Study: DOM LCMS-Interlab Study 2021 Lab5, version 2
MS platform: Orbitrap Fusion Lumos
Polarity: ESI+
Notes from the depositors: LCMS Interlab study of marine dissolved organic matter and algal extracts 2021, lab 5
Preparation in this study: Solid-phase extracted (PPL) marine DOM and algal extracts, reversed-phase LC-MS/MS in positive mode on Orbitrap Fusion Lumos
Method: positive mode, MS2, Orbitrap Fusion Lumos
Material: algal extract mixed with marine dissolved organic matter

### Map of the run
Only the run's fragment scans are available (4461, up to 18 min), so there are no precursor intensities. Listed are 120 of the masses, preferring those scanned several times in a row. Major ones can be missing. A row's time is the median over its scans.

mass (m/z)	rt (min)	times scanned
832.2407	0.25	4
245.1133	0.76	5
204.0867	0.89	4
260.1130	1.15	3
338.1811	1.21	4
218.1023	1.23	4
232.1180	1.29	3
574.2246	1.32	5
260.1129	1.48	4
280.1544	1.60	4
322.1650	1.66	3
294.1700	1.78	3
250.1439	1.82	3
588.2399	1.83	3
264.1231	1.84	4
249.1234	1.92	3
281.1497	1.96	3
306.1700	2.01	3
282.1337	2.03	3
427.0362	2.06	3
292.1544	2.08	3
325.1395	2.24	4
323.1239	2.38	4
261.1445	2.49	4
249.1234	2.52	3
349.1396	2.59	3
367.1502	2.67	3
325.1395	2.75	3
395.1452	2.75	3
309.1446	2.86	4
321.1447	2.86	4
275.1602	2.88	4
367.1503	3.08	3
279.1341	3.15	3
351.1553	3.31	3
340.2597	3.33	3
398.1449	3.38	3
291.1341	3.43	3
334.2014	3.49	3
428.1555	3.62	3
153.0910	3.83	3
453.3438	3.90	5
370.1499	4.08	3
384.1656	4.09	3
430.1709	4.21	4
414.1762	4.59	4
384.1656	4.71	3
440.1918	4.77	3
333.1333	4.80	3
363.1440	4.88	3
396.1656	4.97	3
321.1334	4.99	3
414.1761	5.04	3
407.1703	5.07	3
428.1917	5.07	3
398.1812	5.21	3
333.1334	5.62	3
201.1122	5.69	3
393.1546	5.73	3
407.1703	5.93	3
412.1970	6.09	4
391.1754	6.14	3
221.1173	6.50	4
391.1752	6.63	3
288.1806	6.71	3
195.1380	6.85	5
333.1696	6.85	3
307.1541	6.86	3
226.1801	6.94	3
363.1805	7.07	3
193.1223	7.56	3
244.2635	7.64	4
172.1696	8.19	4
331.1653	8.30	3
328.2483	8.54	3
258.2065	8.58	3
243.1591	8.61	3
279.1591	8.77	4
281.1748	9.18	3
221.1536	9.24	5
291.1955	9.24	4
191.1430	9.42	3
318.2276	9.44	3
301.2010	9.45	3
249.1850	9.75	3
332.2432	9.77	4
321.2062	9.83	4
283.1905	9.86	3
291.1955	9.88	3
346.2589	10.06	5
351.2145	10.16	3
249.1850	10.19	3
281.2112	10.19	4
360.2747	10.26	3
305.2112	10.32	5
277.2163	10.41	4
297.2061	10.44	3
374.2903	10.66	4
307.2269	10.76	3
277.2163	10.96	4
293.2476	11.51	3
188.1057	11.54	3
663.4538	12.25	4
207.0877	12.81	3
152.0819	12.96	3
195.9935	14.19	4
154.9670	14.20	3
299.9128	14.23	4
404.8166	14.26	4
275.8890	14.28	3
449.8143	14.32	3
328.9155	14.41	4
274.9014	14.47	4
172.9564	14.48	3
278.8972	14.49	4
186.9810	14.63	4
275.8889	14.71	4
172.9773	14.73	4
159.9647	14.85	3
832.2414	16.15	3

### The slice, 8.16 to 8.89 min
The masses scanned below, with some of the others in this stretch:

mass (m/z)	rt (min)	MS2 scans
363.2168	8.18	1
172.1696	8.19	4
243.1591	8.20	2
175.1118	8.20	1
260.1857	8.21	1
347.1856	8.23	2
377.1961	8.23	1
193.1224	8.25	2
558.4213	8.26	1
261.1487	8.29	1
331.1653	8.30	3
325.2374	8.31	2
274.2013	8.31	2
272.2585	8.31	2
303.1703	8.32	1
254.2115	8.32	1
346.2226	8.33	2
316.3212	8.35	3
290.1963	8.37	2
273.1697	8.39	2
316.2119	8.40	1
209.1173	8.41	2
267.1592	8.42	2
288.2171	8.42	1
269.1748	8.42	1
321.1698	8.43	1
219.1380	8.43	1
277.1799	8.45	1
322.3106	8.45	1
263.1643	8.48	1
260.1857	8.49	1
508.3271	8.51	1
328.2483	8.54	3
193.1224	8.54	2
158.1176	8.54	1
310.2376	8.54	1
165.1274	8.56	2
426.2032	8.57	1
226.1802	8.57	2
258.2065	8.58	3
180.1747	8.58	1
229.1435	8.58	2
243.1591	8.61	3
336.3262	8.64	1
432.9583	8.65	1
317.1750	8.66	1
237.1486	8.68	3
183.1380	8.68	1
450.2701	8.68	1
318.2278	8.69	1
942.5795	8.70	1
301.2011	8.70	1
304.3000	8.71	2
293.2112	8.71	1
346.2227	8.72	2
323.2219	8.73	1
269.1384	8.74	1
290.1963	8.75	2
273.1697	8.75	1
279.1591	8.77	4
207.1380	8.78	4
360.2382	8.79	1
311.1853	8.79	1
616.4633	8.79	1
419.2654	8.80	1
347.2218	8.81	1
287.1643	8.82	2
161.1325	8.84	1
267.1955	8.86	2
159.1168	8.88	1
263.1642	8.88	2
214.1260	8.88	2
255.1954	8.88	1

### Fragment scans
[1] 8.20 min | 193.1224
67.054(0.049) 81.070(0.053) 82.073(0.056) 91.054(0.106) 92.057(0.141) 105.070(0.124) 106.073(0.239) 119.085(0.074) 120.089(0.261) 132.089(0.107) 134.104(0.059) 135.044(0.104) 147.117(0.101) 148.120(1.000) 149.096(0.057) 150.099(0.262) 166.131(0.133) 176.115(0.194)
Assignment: Ion formula probably C12H17O2+. Some main peaks are unassigned, so the spectrum may be mixed.

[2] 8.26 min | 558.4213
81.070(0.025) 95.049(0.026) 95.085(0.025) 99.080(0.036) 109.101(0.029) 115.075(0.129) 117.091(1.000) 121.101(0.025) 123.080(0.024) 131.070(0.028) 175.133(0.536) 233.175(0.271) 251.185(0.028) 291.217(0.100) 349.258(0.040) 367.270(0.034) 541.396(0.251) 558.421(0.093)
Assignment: [M+NH4]+ of C27H56O10; best candidate, uncertain: PPG (9), CC(O)COC(C)COC(C)COC(C)COC(C)COC(C)COC(C)COC(C)COC(C)CO. Likely class: Organooxygen compounds.
Peak formulas, by exact mass:
- 115.075 = C6H11O2+
- 117.091 = C6H13O2+
- 175.133 = C9H19O3+
- 233.175 = C12H25O4+
- 291.217 = C15H31O5+
- 558.421 = C27H60NO10+ precursor
Ranked candidates for C27H56O10 [M+NH4]+:
- PPG (9), CC(O)COC(C)COC(C)COC(C)COC(C)COC(C)COC(C)COC(C)COC(C)CO: 65%
- other: 35%

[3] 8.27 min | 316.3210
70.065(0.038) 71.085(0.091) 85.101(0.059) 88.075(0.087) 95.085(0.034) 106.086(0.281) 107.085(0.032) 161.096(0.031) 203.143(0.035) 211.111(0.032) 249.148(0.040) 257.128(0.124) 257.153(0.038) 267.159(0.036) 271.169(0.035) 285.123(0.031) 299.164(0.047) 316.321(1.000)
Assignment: Ion formula probably C19H42NO2+.

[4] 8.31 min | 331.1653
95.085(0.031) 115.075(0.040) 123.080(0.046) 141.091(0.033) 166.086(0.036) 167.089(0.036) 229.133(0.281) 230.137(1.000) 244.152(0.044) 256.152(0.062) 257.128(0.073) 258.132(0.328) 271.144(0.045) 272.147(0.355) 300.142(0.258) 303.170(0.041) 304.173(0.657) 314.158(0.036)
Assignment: Composition C18H23N2O4+; not identified further. A better scan would help confirm this. Some main peaks are unassigned, so the spectrum may be mixed.

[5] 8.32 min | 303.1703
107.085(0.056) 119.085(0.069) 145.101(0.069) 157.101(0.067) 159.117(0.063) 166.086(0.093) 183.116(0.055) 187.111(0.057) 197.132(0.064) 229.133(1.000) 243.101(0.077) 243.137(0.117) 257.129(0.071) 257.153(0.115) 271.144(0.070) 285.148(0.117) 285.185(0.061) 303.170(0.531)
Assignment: Ion formula probably C17H23N2O3+.
Peak formulas, by exact mass:
- 107.085 = C8H11+
- 119.085 = C9H11+
- 145.101 = C11H13+
- 157.101 = C12H13+
- 159.117 = C12H15+
- 166.086 = C9H12NO2+
- 183.116 = C14H15+
- 187.111 = C13H15O+
- 197.132 = C15H17+
- 229.133 = C14H17N2O+
- 243.101 = C15H15O3+
- 243.137 = C16H19O2+
- 257.129 = C15H17N2O2+
- 271.144 = C16H19N2O2+
- 303.170 = C17H23N2O3+ precursor

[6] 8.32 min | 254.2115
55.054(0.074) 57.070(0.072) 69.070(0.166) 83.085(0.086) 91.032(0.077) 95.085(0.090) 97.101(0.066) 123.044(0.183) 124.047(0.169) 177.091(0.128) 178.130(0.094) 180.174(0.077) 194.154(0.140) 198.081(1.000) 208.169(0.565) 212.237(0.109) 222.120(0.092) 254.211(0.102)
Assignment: Ion formula probably C15H28NO2+.

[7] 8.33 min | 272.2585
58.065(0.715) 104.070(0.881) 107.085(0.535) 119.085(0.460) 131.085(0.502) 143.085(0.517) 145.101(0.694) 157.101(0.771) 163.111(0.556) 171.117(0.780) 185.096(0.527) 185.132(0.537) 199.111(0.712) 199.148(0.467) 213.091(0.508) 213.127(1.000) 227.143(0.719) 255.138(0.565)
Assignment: Ion formula probably C16H34NO2+. Some main peaks are unassigned, so the spectrum may be mixed.

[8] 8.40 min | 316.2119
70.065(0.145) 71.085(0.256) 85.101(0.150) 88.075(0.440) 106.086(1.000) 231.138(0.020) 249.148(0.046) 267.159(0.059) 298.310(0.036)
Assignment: Composition C16H30NO5+; not identified further.
Peak formulas, by exact mass:
- 71.085 = C5H11+
- 85.101 = C6H13+
- 249.148 = C15H21O3+
- 267.159 = C15H23O4+

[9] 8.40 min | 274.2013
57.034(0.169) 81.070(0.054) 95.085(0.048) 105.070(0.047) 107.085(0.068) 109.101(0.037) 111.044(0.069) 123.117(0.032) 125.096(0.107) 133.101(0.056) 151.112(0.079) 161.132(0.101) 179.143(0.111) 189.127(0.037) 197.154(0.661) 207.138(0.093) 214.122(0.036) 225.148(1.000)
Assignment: Ion C14H28NO4+, likely [M+NH4]+ of C14H24O4; structure open.
Peak formulas, by exact mass:
- 57.034 = C3H5O+
- 81.070 = C6H9+
- 95.085 = C7H11+
- 105.070 = C8H9+
- 107.085 = C8H11+
- 111.044 = C6H7O2+
- 125.096 = C8H13O+
- 133.101 = C10H13+
- 161.132 = C12H17+
- 179.143 = C12H19O+
- 197.154 = C12H21O2+
- 207.138 = C13H19O2+
- 225.148 = C13H21O3+

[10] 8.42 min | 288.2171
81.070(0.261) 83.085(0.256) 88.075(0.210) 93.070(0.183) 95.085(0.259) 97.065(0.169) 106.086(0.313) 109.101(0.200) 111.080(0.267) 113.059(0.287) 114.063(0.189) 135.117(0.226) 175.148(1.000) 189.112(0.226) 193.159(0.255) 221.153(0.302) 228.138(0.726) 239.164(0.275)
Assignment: Composition C15H30NO4+; not identified further.
Peak formulas, by exact mass:
- 81.070 = C6H9+
- 83.085 = C6H11+
- 93.070 = C7H9+
- 95.085 = C7H11+
- 97.065 = C6H9O+
- 109.101 = C8H13+
- 111.080 = C7H11O+
- 113.059 = C6H9O2+
- 135.117 = C10H15+
- 175.148 = C13H19+
- 189.112 = C9H17O4+
- 193.159 = C13H21O+
- 221.153 = C14H21O2+
- 239.164 = C14H23O3+

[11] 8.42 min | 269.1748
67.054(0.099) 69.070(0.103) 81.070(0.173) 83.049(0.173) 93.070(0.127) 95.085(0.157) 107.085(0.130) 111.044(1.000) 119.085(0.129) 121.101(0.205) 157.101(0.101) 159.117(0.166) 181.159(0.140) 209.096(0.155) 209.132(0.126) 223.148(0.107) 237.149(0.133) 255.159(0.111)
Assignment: Composition C15H25O4+; not identified further.
Peak formulas, by exact mass:
- 67.054 = C5H7+
- 69.070 = C5H9+
- 81.070 = C6H9+
- 83.049 = C5H7O+
- 93.070 = C7H9+
- 95.085 = C7H11+
- 107.085 = C8H11+
- 111.044 = C6H7O2+
- 119.085 = C9H11+
- 121.101 = C9H13+
- 157.101 = C12H13+
- 159.117 = C12H15+
- 181.159 = C12H21O+
- 237.149 = C14H21O3+
- 255.159 = C14H23O4+

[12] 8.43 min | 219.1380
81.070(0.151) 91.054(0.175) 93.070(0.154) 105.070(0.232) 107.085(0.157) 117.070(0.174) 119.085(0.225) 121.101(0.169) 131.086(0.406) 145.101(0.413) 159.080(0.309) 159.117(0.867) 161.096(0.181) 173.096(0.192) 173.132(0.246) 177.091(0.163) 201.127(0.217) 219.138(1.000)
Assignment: Composition C14H19O2+; not identified further.
Peak formulas, by exact mass:
- 81.070 = C6H9+
- 91.054 = C7H7+
- 93.070 = C7H9+
- 105.070 = C8H9+
- 107.085 = C8H11+
- 117.070 = C9H9+
- 119.085 = C9H11+
- 121.101 = C9H13+
- 131.086 = C10H11+
- 145.101 = C11H13+
- 159.080 = C11H11O+
- 159.117 = C12H15+
- 161.096 = C11H13O+
- 173.096 = C12H13O+
- 173.132 = C13H17+
- 177.091 = C11H13O2+
- 201.127 = C14H17O+
- 219.138 = C14H19O2+ precursor

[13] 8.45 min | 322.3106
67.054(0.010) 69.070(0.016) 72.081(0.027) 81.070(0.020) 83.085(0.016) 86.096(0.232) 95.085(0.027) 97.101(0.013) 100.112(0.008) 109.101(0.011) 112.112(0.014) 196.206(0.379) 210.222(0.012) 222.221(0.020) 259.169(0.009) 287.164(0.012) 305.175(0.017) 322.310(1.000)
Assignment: Ion formula probably C21H40NO+.
Peak formulas, by exact mass:
- 69.070 = C5H9+
- 72.081 = C4H10N+
- 81.070 = C6H9+
- 83.085 = C6H11+
- 86.096 = C5H12N+
- 95.085 = C7H11+
- 196.206 = C13H26N+
- 222.221 = C15H28N+
- 322.310 = C21H40NO+ precursor

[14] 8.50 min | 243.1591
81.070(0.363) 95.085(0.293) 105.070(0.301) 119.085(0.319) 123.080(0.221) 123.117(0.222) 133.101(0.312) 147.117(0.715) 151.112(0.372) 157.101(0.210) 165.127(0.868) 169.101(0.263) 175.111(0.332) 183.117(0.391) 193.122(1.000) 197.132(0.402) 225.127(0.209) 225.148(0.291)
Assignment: Ion C13H23O4+, likely [M+H]+ of C13H22O4; structure open.
Peak formulas, by exact mass:
- 81.070 = C6H9+
- 95.085 = C7H11+
- 105.070 = C8H9+
- 119.085 = C9H11+
- 123.080 = C8H11O+
- 123.117 = C9H15+
- 133.101 = C10H13+
- 147.117 = C11H15+
- 151.112 = C10H15O+
- 157.101 = C12H13+
- 165.127 = C11H17O+
- 175.111 = C12H15O+
- 193.122 = C12H17O2+
- 225.148 = C13H21O3+

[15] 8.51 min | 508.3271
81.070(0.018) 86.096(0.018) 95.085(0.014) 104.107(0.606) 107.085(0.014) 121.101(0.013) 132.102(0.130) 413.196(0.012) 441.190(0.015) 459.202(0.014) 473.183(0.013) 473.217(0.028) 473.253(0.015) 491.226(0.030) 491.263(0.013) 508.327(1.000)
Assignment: Ion formula probably C28H46NO7+.
Peak formulas, by exact mass:
- 104.107 = C5H14NO+
- 132.102 = C6H14NO2+
- 508.327 = C28H46NO7+ precursor
Ranked candidates for C28H45NO7 [M+H]+:
- CCC=CCC=CCC=CCC=CCC=CCC(=O)OCC(O)COC(OCC[N+](C)(C)C)C(=O)[O-]: 14%
- other: 86%

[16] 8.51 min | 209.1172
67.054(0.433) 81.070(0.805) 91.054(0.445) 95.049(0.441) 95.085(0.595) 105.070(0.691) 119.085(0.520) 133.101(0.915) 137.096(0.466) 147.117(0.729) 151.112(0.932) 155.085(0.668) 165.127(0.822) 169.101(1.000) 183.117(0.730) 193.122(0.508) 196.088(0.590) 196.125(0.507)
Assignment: Composition C12H17O3+; not identified further.
Peak formulas, by exact mass:
- 67.054 = C5H7+
- 81.070 = C6H9+
- 91.054 = C7H7+
- 95.049 = C6H7O+
- 95.085 = C7H11+
- 105.070 = C8H9+
- 119.085 = C9H11+
- 133.101 = C10H13+
- 137.096 = C9H13O+
- 147.117 = C11H15+
- 151.112 = C10H15O+
- 155.085 = C12H11+
- 165.127 = C11H17O+

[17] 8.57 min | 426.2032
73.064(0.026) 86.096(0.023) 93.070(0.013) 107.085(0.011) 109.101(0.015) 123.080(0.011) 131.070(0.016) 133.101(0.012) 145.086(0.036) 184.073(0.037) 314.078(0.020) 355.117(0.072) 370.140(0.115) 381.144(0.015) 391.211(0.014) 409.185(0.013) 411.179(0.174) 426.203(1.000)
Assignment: Precursor loses C4H8 to 370.140. Fragments with one fitting formula: 145.086 C7H13O3+, 133.101 C10H13+, 131.070 C6H11O3+, 123.080 C8H11O+, 109.101 C8H13+, 107.085 C8H11+, 93.070 C7H9+, 86.096 C5H12N+, 73.064 C4H9O+. Candidate ion formulas, none certain: C21H33NO6P+, score 0.36.

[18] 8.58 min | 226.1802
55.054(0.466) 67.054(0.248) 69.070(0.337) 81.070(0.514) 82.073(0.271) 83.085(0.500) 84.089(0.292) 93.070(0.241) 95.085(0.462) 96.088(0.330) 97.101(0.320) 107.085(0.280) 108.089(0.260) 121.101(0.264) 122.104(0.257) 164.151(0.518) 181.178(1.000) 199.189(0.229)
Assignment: Ion formula probably C13H24NO2+.
Peak formulas, by exact mass:
- 55.054 = C4H7+
- 67.054 = C5H7+
- 69.070 = C5H9+
- 81.070 = C6H9+
- 83.085 = C6H11+
- 93.070 = C7H9+
- 95.085 = C7H11+
- 97.101 = C7H13+
- 107.085 = C8H11+
- 121.101 = C9H13+

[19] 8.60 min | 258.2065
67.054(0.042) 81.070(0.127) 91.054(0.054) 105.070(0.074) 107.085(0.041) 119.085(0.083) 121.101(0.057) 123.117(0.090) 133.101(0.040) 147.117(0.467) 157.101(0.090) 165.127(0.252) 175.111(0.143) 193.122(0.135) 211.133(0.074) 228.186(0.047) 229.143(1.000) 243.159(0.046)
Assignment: Composition C14H28NO3+; not identified further. A better scan would help confirm this. Some main peaks are unassigned, so the spectrum may be mixed.

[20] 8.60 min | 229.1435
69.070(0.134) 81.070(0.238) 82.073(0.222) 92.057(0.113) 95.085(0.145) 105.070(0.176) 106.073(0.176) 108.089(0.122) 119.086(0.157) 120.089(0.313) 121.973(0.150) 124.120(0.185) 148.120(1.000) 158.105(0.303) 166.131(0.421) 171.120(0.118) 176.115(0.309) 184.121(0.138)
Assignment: Ion C12H21O4+, likely [M+H]+ of C12H20O4; structure open. Some main peaks are unassigned, so the spectrum may be mixed.

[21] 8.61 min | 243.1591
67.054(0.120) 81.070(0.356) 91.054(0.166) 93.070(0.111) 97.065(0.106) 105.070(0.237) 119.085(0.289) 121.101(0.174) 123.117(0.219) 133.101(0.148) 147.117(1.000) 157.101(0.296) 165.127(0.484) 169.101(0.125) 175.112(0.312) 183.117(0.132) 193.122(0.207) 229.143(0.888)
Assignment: A weak lead: FA 12:2;O2 methyl ester, C13H22O4, [M+H]+.
Peak formulas, by exact mass:
- 67.054 = C5H7+
- 81.070 = C6H9+
- 91.054 = C7H7+
- 93.070 = C7H9+
- 97.065 = C6H9O+
- 105.070 = C8H9+
- 119.085 = C9H11+
- 121.101 = C9H13+
- 123.117 = C9H15+
- 133.101 = C10H13+
- 147.117 = C11H15+
- 157.101 = C12H13+
- 165.127 = C11H17O+
- 175.112 = C12H15O+
- 193.122 = C12H17O2+
- 229.143 = C12H21O4+

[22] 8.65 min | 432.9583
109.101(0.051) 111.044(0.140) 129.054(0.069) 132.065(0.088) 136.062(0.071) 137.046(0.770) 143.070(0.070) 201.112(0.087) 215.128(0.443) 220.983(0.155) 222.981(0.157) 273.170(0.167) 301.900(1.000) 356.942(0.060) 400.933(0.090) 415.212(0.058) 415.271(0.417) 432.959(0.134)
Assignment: Fragments with one fitting formula: 143.070 C7H11O3+, 137.046 C5H5N4O+, 136.062 C5H6N5+, 132.065 C5H10NO3+, 129.054 C6H9O3+, 111.044 C6H7O2+, 109.101 C8H13+.

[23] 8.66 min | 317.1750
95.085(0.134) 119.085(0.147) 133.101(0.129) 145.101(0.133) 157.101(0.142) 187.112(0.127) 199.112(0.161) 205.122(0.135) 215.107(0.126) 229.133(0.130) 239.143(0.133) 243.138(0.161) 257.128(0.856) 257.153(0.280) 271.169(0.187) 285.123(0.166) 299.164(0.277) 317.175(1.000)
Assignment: Composition C19H25O4+; not identified further.
Peak formulas, by exact mass:
- 95.085 = C7H11+
- 119.085 = C9H11+
- 133.101 = C10H13+
- 145.101 = C11H13+
- 157.101 = C12H13+
- 187.112 = C13H15O+
- 199.112 = C14H15O+
- 205.122 = C13H17O2+
- 215.107 = C14H15O2+
- 239.143 = C17H19O+
- 243.138 = C16H19O2+
- 257.153 = C17H21O2+
- 271.169 = C18H23O2+
- 299.164 = C19H23O3+
- 317.175 = C19H25O4+ precursor

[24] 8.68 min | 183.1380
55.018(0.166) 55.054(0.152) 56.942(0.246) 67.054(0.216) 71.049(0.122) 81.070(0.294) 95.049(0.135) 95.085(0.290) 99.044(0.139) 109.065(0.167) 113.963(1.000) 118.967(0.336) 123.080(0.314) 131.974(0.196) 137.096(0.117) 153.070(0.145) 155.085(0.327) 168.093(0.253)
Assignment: Ion C11H19O2+, likely [M+H]+ of C11H18O2; structure open.

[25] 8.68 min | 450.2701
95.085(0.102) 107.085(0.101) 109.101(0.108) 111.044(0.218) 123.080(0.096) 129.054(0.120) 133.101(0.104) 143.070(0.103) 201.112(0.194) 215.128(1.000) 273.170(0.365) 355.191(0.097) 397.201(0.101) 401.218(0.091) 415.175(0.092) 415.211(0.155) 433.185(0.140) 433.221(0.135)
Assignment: Ion C21H40NO9+, likely [M+NH4]+ of C21H36O9; structure open.
Peak formulas, by exact mass:
- 95.085 = C7H11+
- 107.085 = C8H11+
- 109.101 = C8H13+
- 111.044 = C6H7O2+
- 123.080 = C8H11O+
- 129.054 = C6H9O3+
- 133.101 = C10H13+
- 143.070 = C7H11O3+
- 201.112 = C10H17O4+
- 215.128 = C11H19O4+
- 273.170 = C14H25O5+

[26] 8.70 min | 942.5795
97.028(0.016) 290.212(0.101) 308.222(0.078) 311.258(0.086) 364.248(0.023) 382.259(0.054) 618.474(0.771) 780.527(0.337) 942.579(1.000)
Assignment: Ion formula probably C49H84NO16+.

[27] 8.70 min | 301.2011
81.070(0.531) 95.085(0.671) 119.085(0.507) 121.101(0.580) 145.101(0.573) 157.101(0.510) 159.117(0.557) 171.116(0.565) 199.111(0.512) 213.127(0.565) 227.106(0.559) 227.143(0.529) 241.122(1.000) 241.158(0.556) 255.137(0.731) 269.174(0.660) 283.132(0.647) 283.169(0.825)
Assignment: Composition C16H29O5+; not identified further. Another ion of the same compound would help confirm this.
Peak formulas, by exact mass:
- 81.070 = C6H9+
- 95.085 = C7H11+
- 119.085 = C9H11+
- 121.101 = C9H13+
- 145.101 = C11H13+
- 157.101 = C12H13+
- 159.117 = C12H15+
- 171.116 = C13H15+
- 199.111 = C14H15O+
- 213.127 = C15H17O+
- 269.174 = C15H25O4+

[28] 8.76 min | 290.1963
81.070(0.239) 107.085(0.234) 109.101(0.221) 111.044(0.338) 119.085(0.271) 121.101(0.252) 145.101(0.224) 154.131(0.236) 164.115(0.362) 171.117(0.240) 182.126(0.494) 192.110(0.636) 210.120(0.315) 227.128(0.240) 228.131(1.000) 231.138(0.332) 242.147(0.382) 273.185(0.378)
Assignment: Ion C14H28NO5+, likely [M+NH4]+ of C14H24O5; structure open.
Peak formulas, by exact mass:
- 81.070 = C6H9+
- 107.085 = C8H11+
- 109.101 = C8H13+
- 111.044 = C6H7O2+
- 119.085 = C9H11+
- 121.101 = C9H13+
- 145.101 = C11H13+
- 171.117 = C13H15+
- 227.128 = C12H19O4+

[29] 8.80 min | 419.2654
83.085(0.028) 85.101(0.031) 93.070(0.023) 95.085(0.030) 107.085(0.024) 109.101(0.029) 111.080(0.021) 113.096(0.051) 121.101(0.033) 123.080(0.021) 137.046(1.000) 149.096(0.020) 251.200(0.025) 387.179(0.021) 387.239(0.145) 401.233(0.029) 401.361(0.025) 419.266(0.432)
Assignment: Ion C22H35N4O4+, likely [M+H]+ of C22H34N4O4; structure open.
Peak formulas, by exact mass:
- 113.096 = C7H13O+
- 137.046 = C5H5N4O+
- 387.239 = C21H31N4O3+
- 419.266 = C22H35N4O4+ precursor

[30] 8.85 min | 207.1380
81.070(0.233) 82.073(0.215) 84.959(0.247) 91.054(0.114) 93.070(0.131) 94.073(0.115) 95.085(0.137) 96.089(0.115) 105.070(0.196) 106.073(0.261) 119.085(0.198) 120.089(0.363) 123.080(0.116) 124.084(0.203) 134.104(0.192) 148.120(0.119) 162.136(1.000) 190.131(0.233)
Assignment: Composition C13H19O2+; not identified further. A better scan would help confirm this. Some main peaks are unassigned, so the spectrum may be mixed.

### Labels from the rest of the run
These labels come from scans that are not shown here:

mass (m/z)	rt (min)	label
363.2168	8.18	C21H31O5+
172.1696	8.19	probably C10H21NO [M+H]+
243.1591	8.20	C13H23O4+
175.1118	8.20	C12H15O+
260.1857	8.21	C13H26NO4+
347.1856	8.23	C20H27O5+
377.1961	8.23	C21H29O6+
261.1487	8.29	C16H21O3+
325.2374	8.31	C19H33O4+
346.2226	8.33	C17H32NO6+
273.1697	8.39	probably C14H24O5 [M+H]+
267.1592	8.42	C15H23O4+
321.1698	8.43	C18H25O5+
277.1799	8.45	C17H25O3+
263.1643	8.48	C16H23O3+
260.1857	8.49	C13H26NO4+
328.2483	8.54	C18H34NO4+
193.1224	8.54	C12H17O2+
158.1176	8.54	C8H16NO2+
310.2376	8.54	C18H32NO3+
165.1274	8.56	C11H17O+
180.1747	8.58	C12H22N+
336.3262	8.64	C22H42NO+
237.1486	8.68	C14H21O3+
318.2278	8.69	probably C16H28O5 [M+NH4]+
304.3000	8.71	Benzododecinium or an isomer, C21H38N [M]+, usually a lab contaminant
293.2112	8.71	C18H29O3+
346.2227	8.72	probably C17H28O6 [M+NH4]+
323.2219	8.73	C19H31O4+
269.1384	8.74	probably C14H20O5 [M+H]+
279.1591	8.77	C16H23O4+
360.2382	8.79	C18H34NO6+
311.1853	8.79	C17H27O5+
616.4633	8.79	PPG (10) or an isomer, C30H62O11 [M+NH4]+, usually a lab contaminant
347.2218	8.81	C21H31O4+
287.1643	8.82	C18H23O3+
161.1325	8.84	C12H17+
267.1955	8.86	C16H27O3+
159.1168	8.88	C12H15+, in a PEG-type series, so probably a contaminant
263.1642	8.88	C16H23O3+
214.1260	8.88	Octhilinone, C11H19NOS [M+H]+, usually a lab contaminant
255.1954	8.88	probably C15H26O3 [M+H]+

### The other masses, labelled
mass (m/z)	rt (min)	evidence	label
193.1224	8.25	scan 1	tentatively C12H17O2+ (the spectrum may be mixed)
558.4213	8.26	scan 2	tentatively PPG (9), C27H56O10 [M+NH4]+, usually a lab contaminant
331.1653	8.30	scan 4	probably C18H23N2O4+ (the spectrum may be mixed)
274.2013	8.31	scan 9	probably C14H24O4 [M+NH4]+
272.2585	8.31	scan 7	tentatively C16H34NO2+ (the spectrum may be mixed)
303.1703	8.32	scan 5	tentatively C17H23N2O3+
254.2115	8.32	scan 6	tentatively C15H28NO2+
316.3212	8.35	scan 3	tentatively C19H42NO2+
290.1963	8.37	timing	probably [M+NH4]+ of the molecule that gives 273.1697 (C14H24O5)
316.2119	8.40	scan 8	C16H30NO5+
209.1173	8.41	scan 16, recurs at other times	C12H17O3+ (perhaps background, or a peak's tail)
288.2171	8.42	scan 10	C15H30NO4+
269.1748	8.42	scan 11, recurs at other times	C15H25O4+ (perhaps background, or a peak's tail)
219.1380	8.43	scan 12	C14H19O2+
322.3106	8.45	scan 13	tentatively C21H40NO+
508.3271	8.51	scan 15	tentatively C28H46NO7+
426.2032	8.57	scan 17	not assigned
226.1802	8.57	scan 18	tentatively C13H24NO2+
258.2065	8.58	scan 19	probably C14H28NO3+ (the spectrum may be mixed)
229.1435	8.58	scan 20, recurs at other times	probably C12H20O4 [M+H]+ (the spectrum may be mixed) (perhaps background, or a peak's tail)
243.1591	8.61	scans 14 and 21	tentatively FA 12:2;O2 methyl ester, C13H22O4 [M+H]+
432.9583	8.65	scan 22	not assigned
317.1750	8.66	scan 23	C19H25O4+
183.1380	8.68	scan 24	probably C11H18O2 [M+H]+
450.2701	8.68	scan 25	probably C21H36O9 [M+NH4]+
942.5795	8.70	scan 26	tentatively C49H84NO16+
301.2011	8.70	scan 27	probably C16H29O5+
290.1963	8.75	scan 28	probably C14H24O5 [M+NH4]+
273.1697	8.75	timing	probably [M+H]+ of the molecule that gives 290.1963 (C14H24O5)
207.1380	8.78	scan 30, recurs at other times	probably C13H19O2+ (the spectrum may be mixed) (perhaps background, or a peak's tail)
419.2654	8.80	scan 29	probably C22H34N4O4 [M+H]+

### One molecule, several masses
- At 8.39 min, 2 masses probably come from one molecule, C14H24O5: 273.1697 [M+H]+ and 290.1963 [M+NH4]+.
- At 8.75 min, 2 masses probably come from one molecule, C14H24O5: 290.1963 [M+NH4]+ and 273.1697 [M+H]+.